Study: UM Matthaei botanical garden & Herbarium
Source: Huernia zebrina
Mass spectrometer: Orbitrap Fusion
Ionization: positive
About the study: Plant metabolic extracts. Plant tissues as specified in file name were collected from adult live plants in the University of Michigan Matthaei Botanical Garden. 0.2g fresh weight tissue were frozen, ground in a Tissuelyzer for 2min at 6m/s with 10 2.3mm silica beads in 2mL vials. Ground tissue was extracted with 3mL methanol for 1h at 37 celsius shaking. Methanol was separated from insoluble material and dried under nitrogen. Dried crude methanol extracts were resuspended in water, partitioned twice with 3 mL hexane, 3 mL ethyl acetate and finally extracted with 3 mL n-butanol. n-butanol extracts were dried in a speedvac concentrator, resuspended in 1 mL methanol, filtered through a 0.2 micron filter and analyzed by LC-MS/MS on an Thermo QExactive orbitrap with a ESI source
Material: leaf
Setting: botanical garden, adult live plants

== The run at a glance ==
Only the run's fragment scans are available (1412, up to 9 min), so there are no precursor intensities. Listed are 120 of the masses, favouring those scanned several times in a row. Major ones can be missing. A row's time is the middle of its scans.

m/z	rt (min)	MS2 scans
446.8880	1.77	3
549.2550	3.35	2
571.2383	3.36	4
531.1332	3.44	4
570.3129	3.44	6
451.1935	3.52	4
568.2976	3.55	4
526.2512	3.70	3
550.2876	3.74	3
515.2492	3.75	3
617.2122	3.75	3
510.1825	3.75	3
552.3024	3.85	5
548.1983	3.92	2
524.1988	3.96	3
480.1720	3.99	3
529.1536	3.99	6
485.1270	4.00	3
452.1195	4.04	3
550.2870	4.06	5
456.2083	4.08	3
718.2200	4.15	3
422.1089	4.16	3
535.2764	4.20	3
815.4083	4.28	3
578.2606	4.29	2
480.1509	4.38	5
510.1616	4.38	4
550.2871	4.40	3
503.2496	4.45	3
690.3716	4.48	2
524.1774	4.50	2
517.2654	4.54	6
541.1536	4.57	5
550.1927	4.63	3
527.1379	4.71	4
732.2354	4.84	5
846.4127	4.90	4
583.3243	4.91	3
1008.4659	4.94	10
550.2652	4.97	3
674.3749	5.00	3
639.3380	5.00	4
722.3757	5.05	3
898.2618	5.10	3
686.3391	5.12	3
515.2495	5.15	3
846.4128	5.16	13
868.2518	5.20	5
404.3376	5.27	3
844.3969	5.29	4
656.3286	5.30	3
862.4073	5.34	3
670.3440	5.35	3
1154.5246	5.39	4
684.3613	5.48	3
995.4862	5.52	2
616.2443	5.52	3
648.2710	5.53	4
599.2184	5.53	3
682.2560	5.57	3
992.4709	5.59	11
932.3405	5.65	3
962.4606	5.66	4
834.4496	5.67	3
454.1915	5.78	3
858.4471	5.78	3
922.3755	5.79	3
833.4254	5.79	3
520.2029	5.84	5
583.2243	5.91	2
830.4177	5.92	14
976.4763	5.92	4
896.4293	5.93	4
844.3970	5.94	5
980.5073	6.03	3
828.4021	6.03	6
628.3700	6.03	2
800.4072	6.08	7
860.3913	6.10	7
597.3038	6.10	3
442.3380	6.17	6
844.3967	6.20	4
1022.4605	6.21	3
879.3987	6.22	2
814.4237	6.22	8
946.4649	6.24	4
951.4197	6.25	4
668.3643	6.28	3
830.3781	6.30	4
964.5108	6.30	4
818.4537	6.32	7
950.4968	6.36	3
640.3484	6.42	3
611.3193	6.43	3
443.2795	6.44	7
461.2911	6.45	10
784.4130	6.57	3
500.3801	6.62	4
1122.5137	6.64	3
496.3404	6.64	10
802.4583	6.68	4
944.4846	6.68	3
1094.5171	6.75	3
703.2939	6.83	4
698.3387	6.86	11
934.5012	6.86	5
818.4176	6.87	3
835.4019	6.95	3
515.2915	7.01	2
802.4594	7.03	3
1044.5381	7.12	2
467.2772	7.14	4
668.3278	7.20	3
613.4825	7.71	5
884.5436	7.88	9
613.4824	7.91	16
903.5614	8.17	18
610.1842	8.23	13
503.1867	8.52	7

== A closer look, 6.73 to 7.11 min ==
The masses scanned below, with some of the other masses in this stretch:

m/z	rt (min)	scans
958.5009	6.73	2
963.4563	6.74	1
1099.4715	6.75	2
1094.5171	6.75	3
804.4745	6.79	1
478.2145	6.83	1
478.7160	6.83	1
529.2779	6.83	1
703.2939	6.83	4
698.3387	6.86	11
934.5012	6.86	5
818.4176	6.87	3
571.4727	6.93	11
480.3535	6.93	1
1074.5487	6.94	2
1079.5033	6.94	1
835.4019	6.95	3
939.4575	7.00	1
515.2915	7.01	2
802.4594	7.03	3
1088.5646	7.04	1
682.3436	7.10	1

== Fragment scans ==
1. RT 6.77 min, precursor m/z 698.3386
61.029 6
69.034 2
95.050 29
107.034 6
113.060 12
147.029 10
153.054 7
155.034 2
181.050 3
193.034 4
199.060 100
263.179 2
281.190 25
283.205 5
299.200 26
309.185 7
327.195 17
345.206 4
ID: Likely formula C34H48O14 ([M+NH4]+, ion C34H52NO14+). Confidence 0.89.
Peaks: 345.206 C21H29O4+; 327.195 C21H27O3+; 309.185 C21H25O2+; 299.200 C20H27O2+; 283.205 C20H27O+; 281.190 C20H25O+; 199.060 C9H11O5+; 153.054 C8H9O3+; 147.029 C5H7O5+; 113.060 C6H9O2+; 107.034 C3H7O4+; 95.050 C6H7O+; 61.029 C2H5O2+

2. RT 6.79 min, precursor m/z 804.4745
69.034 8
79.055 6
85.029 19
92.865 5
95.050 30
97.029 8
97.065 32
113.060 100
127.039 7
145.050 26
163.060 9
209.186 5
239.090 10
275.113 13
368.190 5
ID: Likely formula C40H66O15 ([M+NH4]+, ion C40H70NO15+). Confidence 0.74.
Peaks: 275.113 C12H19O7+; 239.090 C12H15O5+; 163.060 C6H11O5+; 113.060 C6H9O2+; 97.065 C6H9O+; 97.029 C5H5O2+; 95.050 C6H7O+; 85.029 C4H5O2+; 79.055 C6H7+; 69.034 C4H5O+

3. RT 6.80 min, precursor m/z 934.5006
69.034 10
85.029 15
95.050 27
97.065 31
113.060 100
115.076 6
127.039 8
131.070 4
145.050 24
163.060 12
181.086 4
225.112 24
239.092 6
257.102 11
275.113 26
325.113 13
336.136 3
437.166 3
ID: Likely formula C45H72O19 ([M+NH4]+, ion C45H76NO19+). Confidence 0.98.
Peaks: 325.113 C12H21O10+; 275.113 C12H19O7+; 257.102 C12H17O6+; 239.092 C12H15O5+; 225.112 C12H17O4+; 181.086 C10H13O3+; 163.060 C6H11O5+; 115.076 C6H11O2+; 113.060 C6H9O2+; 97.065 C6H9O+; 95.050 C6H7O+; 85.029 C4H5O2+; 69.034 C4H5O+

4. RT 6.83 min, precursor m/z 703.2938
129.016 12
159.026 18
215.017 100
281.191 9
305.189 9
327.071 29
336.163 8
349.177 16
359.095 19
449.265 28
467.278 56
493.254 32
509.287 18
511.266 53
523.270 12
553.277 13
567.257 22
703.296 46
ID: Appears at about the same time as scan 1, and together they fit one molecule, C34H48O14, as [M+NH4]+ there and [M+Na]+ here. So this ion is probably C34H48NaO14+.
Peaks: 703.296 C34H48NaO14+ (precursor); 553.277 C30H42NaO8+ loss of C4H6O6; 523.270 C31H39O7+; 511.266 C28H40NaO7+ loss of C6H8O7; 509.287 C29H42NaO6+ loss of C5H6O8; 493.254 C28H38NaO6+; 449.265 C27H38NaO4+; 359.095 C13H20NaO10+; 349.177 C21H26NaO3+; 305.189 C20H26NaO+; 281.191 C20H25O+; 215.017 C6H8NaO7+; 159.026 C4H8NaO5+; 129.016 C3H6NaO4+

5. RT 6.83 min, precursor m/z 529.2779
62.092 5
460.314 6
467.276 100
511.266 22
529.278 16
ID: Ion formula C28H42NaO8+; adduct and structure open. Confidence 0.93.
Peaks: 529.278 C28H42NaO8+ (precursor); 511.266 C28H40NaO7+ loss of H2O; 467.276 C27H40NaO5+ loss of CH2O3

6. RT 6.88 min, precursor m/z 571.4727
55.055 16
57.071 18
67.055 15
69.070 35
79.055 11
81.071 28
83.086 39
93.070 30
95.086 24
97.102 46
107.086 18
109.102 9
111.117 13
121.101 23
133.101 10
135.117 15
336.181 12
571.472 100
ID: Tentative composition C37H63O4+.
Peaks: 571.472 C37H63O4+ (precursor); 135.117 C10H15+; 133.101 C10H13+; 121.101 C9H13+; 111.117 C8H15+; 109.102 C8H13+; 107.086 C8H11+; 97.102 C7H13+; 95.086 C7H11+; 93.070 C7H9+; 83.086 C6H11+; 81.071 C6H9+; 79.055 C6H7+; 69.070 C5H9+; 67.055 C5H7+; 57.071 C4H9+; 55.055 C4H7+

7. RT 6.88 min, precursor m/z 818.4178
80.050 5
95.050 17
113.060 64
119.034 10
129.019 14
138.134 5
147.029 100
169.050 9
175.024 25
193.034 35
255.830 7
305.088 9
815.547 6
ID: Small ions: 129.019 C5H5O4+, 113.060 C6H9O2+, 95.050 C6H7O+, 80.050 C5H6N+.

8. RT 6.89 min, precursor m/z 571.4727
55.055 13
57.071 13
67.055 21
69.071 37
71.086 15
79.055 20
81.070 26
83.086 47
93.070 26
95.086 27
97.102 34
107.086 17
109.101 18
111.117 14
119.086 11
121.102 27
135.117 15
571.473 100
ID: Ion formula C37H63O4+; adduct and structure open. Confidence 0.99.
Peaks: 571.473 C37H63O4+ (precursor); 135.117 C10H15+; 121.102 C9H13+; 119.086 C9H11+; 111.117 C8H15+; 109.101 C8H13+; 107.086 C8H11+; 97.102 C7H13+; 95.086 C7H11+; 93.070 C7H9+; 83.086 C6H11+; 81.070 C6H9+; 79.055 C6H7+; 71.086 C5H11+; 69.071 C5H9+; 67.055 C5H7+; 57.071 C4H9+; 55.055 C4H7+

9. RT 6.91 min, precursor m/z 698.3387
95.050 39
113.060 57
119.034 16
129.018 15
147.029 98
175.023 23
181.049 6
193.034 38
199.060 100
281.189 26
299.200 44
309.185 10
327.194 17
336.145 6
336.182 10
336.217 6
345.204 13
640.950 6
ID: Likely formula C34H48O14 ([M+NH4]+, ion C34H52NO14+). Confidence 0.90.
Peaks: 336.217 C19H30NO4+; 336.182 C18H26NO5+; 336.145 C17H22NO6+; 327.194 C21H27O3+; 309.185 C21H25O2+; 299.200 C20H27O2+; 281.189 C20H25O+; 199.060 C9H11O5+; 193.034 C6H9O7+; 181.049 C9H9O4+; 175.023 C6H7O6+; 147.029 C5H7O5+; 129.018 C5H5O4+; 119.034 C4H7O4+; 113.060 C6H9O2+; 95.050 C6H7O+

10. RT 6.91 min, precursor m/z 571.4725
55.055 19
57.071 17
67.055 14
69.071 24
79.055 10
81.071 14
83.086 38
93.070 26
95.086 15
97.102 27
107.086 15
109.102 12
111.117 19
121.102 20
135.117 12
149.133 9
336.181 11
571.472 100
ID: Tentative composition C37H63O4+.
Peaks: 571.472 C37H63O4+ (precursor); 149.133 C11H17+; 135.117 C10H15+; 121.102 C9H13+; 111.117 C8H15+; 109.102 C8H13+; 107.086 C8H11+; 97.102 C7H13+; 95.086 C7H11+; 93.070 C7H9+; 83.086 C6H11+; 81.071 C6H9+; 79.055 C6H7+; 69.071 C5H9+; 67.055 C5H7+; 57.071 C4H9+; 55.055 C4H7+

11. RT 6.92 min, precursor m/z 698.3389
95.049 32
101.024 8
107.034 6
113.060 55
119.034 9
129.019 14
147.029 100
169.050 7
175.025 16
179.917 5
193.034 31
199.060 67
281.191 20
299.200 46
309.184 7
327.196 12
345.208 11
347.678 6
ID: Likely formula C34H48O14 ([M+NH4]+, ion C34H52NO14+). Confidence 0.90.
Peaks: 345.208 C21H29O4+; 327.196 C21H27O3+; 309.184 C21H25O2+; 299.200 C20H27O2+; 281.191 C20H25O+; 199.060 C9H11O5+; 193.034 C6H9O7+; 175.025 C6H7O6+; 169.050 C8H9O4+; 147.029 C5H7O5+; 129.019 C5H5O4+; 119.034 C4H7O4+; 113.060 C6H9O2+; 107.034 C3H7O4+; 101.024 C4H5O3+; 95.049 C6H7O+

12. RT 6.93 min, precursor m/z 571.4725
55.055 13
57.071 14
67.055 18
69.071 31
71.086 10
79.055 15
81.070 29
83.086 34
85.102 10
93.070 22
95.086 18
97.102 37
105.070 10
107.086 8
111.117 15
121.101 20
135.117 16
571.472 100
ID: Ion formula C37H63O4+; adduct and structure open. Confidence 0.99.
Peaks: 571.472 C37H63O4+ (precursor); 135.117 C10H15+; 121.101 C9H13+; 111.117 C8H15+; 107.086 C8H11+; 105.070 C8H9+; 97.102 C7H13+; 95.086 C7H11+; 93.070 C7H9+; 85.102 C6H13+; 83.086 C6H11+; 81.070 C6H9+; 79.055 C6H7+; 71.086 C5H11+; 69.071 C5H9+; 67.055 C5H7+; 57.071 C4H9+; 55.055 C4H7+

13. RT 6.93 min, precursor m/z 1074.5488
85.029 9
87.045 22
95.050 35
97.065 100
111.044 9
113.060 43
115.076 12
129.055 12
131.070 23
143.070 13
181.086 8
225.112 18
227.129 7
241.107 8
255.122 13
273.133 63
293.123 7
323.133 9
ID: Tentatively COC1CC(OC2CCC3(C)C(=CCC4C(=O)C(c5ccoc5C)CCC43)C2)OC(C)C1OC1CC(O)C(OC2CC(OC)C(OC3OC(CO)C(OC4OC(CO)C(O)C(O)C4O)C(O)C3O)C(C)O2)C(C)O1 or a related isomer (C52H80O22, [M+NH4]+). Confidence 0.50.
Peaks: 323.133 C13H23O9+; 293.123 C12H21O8+; 273.133 C13H21O6+; 255.122 C13H19O5+; 241.107 C12H17O5+; 227.129 C12H19O4+; 225.112 C12H17O4+; 181.086 C10H13O3+; 143.070 C7H11O3+; 131.070 C6H11O3+; 129.055 C6H9O3+; 115.076 C6H11O2+; 113.060 C6H9O2+; 111.044 C6H7O2+; 97.065 C6H9O+; 95.050 C6H7O+; 87.045 C4H7O2+; 85.029 C4H5O2+

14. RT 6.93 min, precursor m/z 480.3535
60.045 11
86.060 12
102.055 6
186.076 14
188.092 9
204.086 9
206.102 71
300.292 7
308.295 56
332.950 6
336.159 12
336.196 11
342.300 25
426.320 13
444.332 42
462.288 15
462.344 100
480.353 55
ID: Likely formula C24H49NO8 ([M+H]+, ion C24H50NO8+). Confidence 0.89.
Peaks: 480.353 C24H50NO8+ (precursor); 462.344 C24H48NO7+ loss of H2O; 444.332 C24H46NO6+ loss of 2 H2O; 426.320 C24H44NO5+ loss of 3 H2O; 342.300 C20H40NO3+ loss of C4H10O5; 300.292 C18H38NO2+ loss of C6H12O6; 206.102 C8H16NO5+; 188.092 C8H14NO4+; 186.076 C8H12NO4+; 102.055 C4H8NO2+; 86.060 C4H8NO+; 60.045 C2H6NO+

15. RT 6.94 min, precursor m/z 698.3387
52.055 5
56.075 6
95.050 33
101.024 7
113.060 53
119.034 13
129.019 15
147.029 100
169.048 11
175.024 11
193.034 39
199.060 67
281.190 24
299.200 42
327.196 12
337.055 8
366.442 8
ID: Likely formula C34H48O14 ([M+NH4]+, ion C34H52NO14+). Confidence 0.90.
Peaks: 337.055 C15H13O9+; 327.196 C21H27O3+; 299.200 C20H27O2+; 281.190 C20H25O+; 199.060 C9H11O5+; 193.034 C6H9O7+; 175.024 C6H7O6+; 147.029 C5H7O5+; 129.019 C5H5O4+; 119.034 C4H7O4+; 113.060 C6H9O2+; 101.024 C4H5O3+; 95.050 C6H7O+

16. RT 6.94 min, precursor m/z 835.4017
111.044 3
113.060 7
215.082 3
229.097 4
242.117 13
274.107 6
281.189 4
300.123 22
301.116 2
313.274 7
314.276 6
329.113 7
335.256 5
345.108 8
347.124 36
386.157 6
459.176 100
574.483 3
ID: Tentative composition C43H61O16+. What was isolated is the M+2 isotope of that ion.

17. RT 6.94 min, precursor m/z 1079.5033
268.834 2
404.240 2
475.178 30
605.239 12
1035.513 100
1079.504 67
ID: Comes out with scan 13, and together they fit one molecule, C52H80O22, as [M+NH4]+ there and [M+Na]+ here. The ion is then C52H80NaO22+.
Peaks: 1079.504 C52H80NaO22+ (precursor); 1035.513 C51H80NaO20+ loss of CO2; 475.178 C19H32NaO12+

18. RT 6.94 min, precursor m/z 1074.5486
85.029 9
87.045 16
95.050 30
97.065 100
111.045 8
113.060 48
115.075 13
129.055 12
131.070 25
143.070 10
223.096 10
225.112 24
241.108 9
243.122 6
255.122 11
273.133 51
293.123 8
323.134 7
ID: Tentatively COC1CC(OC2CCC3(C)C(=CCC4C(=O)C(c5ccoc5C)CCC43)C2)OC(C)C1OC1CC(O)C(OC2CC(OC)C(OC3OC(CO)C(OC4OC(CO)C(O)C(O)C4O)C(O)C3O)C(C)O2)C(C)O1 or a related isomer (C52H80O22, [M+NH4]+). Confidence 0.50.
Peaks: 323.134 C13H23O9+; 293.123 C12H21O8+; 273.133 C13H21O6+; 255.122 C13H19O5+; 243.122 C12H19O5+; 241.108 C12H17O5+; 225.112 C12H17O4+; 223.096 C12H15O4+; 143.070 C7H11O3+; 131.070 C6H11O3+; 129.055 C6H9O3+; 115.075 C6H11O2+; 113.060 C6H9O2+; 111.045 C6H7O2+; 97.065 C6H9O+; 95.050 C6H7O+; 87.045 C4H7O2+; 85.029 C4H5O2+

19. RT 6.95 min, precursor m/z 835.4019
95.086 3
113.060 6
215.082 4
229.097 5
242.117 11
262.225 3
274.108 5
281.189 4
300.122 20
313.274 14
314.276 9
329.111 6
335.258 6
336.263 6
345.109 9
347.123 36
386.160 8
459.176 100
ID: Tentative composition C43H61O16+. What was isolated is the M+2 isotope of that ion.

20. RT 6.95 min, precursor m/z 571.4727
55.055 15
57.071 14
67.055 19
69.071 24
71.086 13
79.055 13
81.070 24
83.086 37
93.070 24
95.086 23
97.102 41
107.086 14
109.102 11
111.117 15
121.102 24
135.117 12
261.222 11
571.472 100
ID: Tentative composition C37H63O4+.
Peaks: 571.472 C37H63O4+ (precursor); 261.222 C18H29O+; 135.117 C10H15+; 121.102 C9H13+; 111.117 C8H15+; 109.102 C8H13+; 107.086 C8H11+; 97.102 C7H13+; 95.086 C7H11+; 93.070 C7H9+; 83.086 C6H11+; 81.070 C6H9+; 79.055 C6H7+; 71.086 C5H11+; 69.071 C5H9+; 67.055 C5H7+; 57.071 C4H9+; 55.055 C4H7+

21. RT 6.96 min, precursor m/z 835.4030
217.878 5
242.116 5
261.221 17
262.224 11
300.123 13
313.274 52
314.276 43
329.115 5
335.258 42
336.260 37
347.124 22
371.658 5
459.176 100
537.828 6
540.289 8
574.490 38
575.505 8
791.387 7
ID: Tentative composition C43H61O16+. What was isolated is the M+2 isotope of that ion.

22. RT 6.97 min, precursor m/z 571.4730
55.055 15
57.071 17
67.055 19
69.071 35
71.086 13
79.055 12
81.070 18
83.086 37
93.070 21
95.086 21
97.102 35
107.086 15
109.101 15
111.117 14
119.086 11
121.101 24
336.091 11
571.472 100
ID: Tentative composition C37H63O4+.
Peaks: 571.472 C37H63O4+ (precursor); 121.101 C9H13+; 119.086 C9H11+; 111.117 C8H15+; 109.101 C8H13+; 107.086 C8H11+; 97.102 C7H13+; 95.086 C7H11+; 93.070 C7H9+; 83.086 C6H11+; 81.070 C6H9+; 79.055 C6H7+; 71.086 C5H11+; 69.071 C5H9+; 67.055 C5H7+; 57.071 C4H9+; 55.055 C4H7+

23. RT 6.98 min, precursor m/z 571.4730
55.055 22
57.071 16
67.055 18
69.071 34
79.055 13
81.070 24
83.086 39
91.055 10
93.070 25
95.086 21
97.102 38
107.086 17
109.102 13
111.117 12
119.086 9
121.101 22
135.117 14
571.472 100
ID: Ion formula C37H63O4+; adduct and structure open. Confidence 0.99. Class: Glycerolipids.
Peaks: 571.472 C37H63O4+ (precursor); 135.117 C10H15+; 121.101 C9H13+; 119.086 C9H11+; 111.117 C8H15+; 109.102 C8H13+; 107.086 C8H11+; 97.102 C7H13+; 95.086 C7H11+; 93.070 C7H9+; 91.055 C7H7+; 83.086 C6H11+; 81.070 C6H9+; 79.055 C6H7+; 69.071 C5H9+; 67.055 C5H7+; 57.071 C4H9+; 55.055 C4H7+

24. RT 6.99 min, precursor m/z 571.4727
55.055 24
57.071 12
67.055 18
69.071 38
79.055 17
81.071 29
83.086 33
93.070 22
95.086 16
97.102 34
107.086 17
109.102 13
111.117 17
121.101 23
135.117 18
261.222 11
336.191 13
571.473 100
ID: Tentative composition C37H63O4+.
Peaks: 571.473 C37H63O4+ (precursor); 261.222 C18H29O+; 135.117 C10H15+; 121.101 C9H13+; 111.117 C8H15+; 109.102 C8H13+; 107.086 C8H11+; 97.102 C7H13+; 95.086 C7H11+; 93.070 C7H9+; 83.086 C6H11+; 81.071 C6H9+; 79.055 C6H7+; 69.071 C5H9+; 67.055 C5H7+; 57.071 C4H9+; 55.055 C4H7+

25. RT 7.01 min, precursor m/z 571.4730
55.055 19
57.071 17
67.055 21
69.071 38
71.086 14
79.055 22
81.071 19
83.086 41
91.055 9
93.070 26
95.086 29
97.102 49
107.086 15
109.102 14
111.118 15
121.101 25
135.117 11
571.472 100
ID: Tentative composition C37H63O4+.
Peaks: 571.472 C37H63O4+ (precursor); 135.117 C10H15+; 121.101 C9H13+; 111.118 C8H15+; 109.102 C8H13+; 107.086 C8H11+; 97.102 C7H13+; 95.086 C7H11+; 93.070 C7H9+; 91.055 C7H7+; 83.086 C6H11+; 81.071 C6H9+; 79.055 C6H7+; 71.086 C5H11+; 69.071 C5H9+; 67.055 C5H7+; 57.071 C4H9+; 55.055 C4H7+

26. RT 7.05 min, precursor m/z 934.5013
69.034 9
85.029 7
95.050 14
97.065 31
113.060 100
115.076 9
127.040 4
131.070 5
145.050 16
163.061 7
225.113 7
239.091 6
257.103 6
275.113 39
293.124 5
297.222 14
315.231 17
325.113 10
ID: Likely formula C45H72O19 ([M+NH4]+, ion C45H76NO19+). Confidence 0.98.
Peaks: 325.113 C12H21O10+; 315.231 C21H31O2+; 297.222 C21H29O+; 293.124 C12H21O8+; 275.113 C12H19O7+; 257.103 C12H17O6+; 239.091 C12H15O5+; 225.113 C12H17O4+; 163.061 C6H11O5+; 131.070 C6H11O3+; 115.076 C6H11O2+; 113.060 C6H9O2+; 97.065 C6H9O+; 95.050 C6H7O+; 85.029 C4H5O2+; 69.034 C4H5O+

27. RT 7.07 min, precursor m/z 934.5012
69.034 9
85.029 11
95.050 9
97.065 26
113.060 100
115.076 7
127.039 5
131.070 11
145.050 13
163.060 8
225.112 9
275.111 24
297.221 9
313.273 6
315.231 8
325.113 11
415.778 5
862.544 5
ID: Likely formula C45H72O19 ([M+NH4]+, ion C45H76NO19+). Confidence 0.98.
Peaks: 325.113 C12H21O10+; 315.231 C21H31O2+; 313.273 C19H37O3+; 297.221 C21H29O+; 225.112 C12H17O4+; 163.060 C6H11O5+; 131.070 C6H11O3+; 115.076 C6H11O2+; 113.060 C6H9O2+; 97.065 C6H9O+; 95.050 C6H7O+; 85.029 C4H5O2+; 69.034 C4H5O+

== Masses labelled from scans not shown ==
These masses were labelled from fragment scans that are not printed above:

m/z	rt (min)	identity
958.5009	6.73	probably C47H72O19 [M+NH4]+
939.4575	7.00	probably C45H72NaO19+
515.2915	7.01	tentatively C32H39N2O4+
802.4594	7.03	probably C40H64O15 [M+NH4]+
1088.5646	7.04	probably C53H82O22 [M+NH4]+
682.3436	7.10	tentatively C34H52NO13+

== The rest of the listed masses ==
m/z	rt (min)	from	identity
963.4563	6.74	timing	probably [M+Na]+ of the molecule that gives 958.5009 (C47H72O19)
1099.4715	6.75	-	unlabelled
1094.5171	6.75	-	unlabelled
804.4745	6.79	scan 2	probably C40H66O15 [M+NH4]+
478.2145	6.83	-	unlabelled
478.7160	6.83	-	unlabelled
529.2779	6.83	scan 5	C28H42NaO8+
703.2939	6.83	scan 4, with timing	probably [M+Na]+ of the molecule that gives 698.3387 (C34H48O14)
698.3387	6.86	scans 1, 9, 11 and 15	probably C34H48O14 [M+NH4]+
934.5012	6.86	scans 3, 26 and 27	probably C45H72O19 [M+NH4]+
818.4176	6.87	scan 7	unlabelled
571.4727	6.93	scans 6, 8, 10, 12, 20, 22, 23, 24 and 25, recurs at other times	tentatively C37H63O4+ (perhaps background, or a peak's tail)
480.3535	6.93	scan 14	probably C24H49NO8 [M+H]+
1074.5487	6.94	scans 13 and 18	tentatively COC1CC(OC2CCC3(C)C(=CCC4C(=O)C(c5ccoc5C)CCC43)C2)OC(C)C1OC1CC(O)C(OC2CC(OC)C(OC3OC(CO)C(OC4OC(CO)C(O)C(O)C4O)C(O)C3O)C(C)O2)C(C)O1 or an isomer, C52H80O22 [M+NH4]+
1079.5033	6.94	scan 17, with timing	probably [M+Na]+ of the molecule that gives 1074.5487 (C52H80O22)
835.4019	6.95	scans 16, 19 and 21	perhaps an isotope peak of C43H61O16+

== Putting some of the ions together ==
- At 6.73 min, 2 masses probably come from one molecule, C47H72O19: 958.5009 [M+NH4]+ and 963.4563 [M+Na]+.
- At 6.86 min, 2 masses probably come from one molecule, C34H48O14: 698.3387 [M+NH4]+ and 703.2939 [M+Na]+.
- At 6.94 min, 2 masses probably come from one molecule, tentatively COC1CC(OC2CCC3(C)C(=CCC4C(=O)C(c5ccoc5C)CCC43)C2)OC(C)C1OC1CC(O)C(OC2CC(OC)C(OC3OC(CO)C(OC4OC(CO)C(O)C(O)C4O)C(O)C3O)C(C)O2)C(C)O1 or an isomer (C52H80O22): 1074.5487 [M+NH4]+ and 1079.5033 [M+Na]+.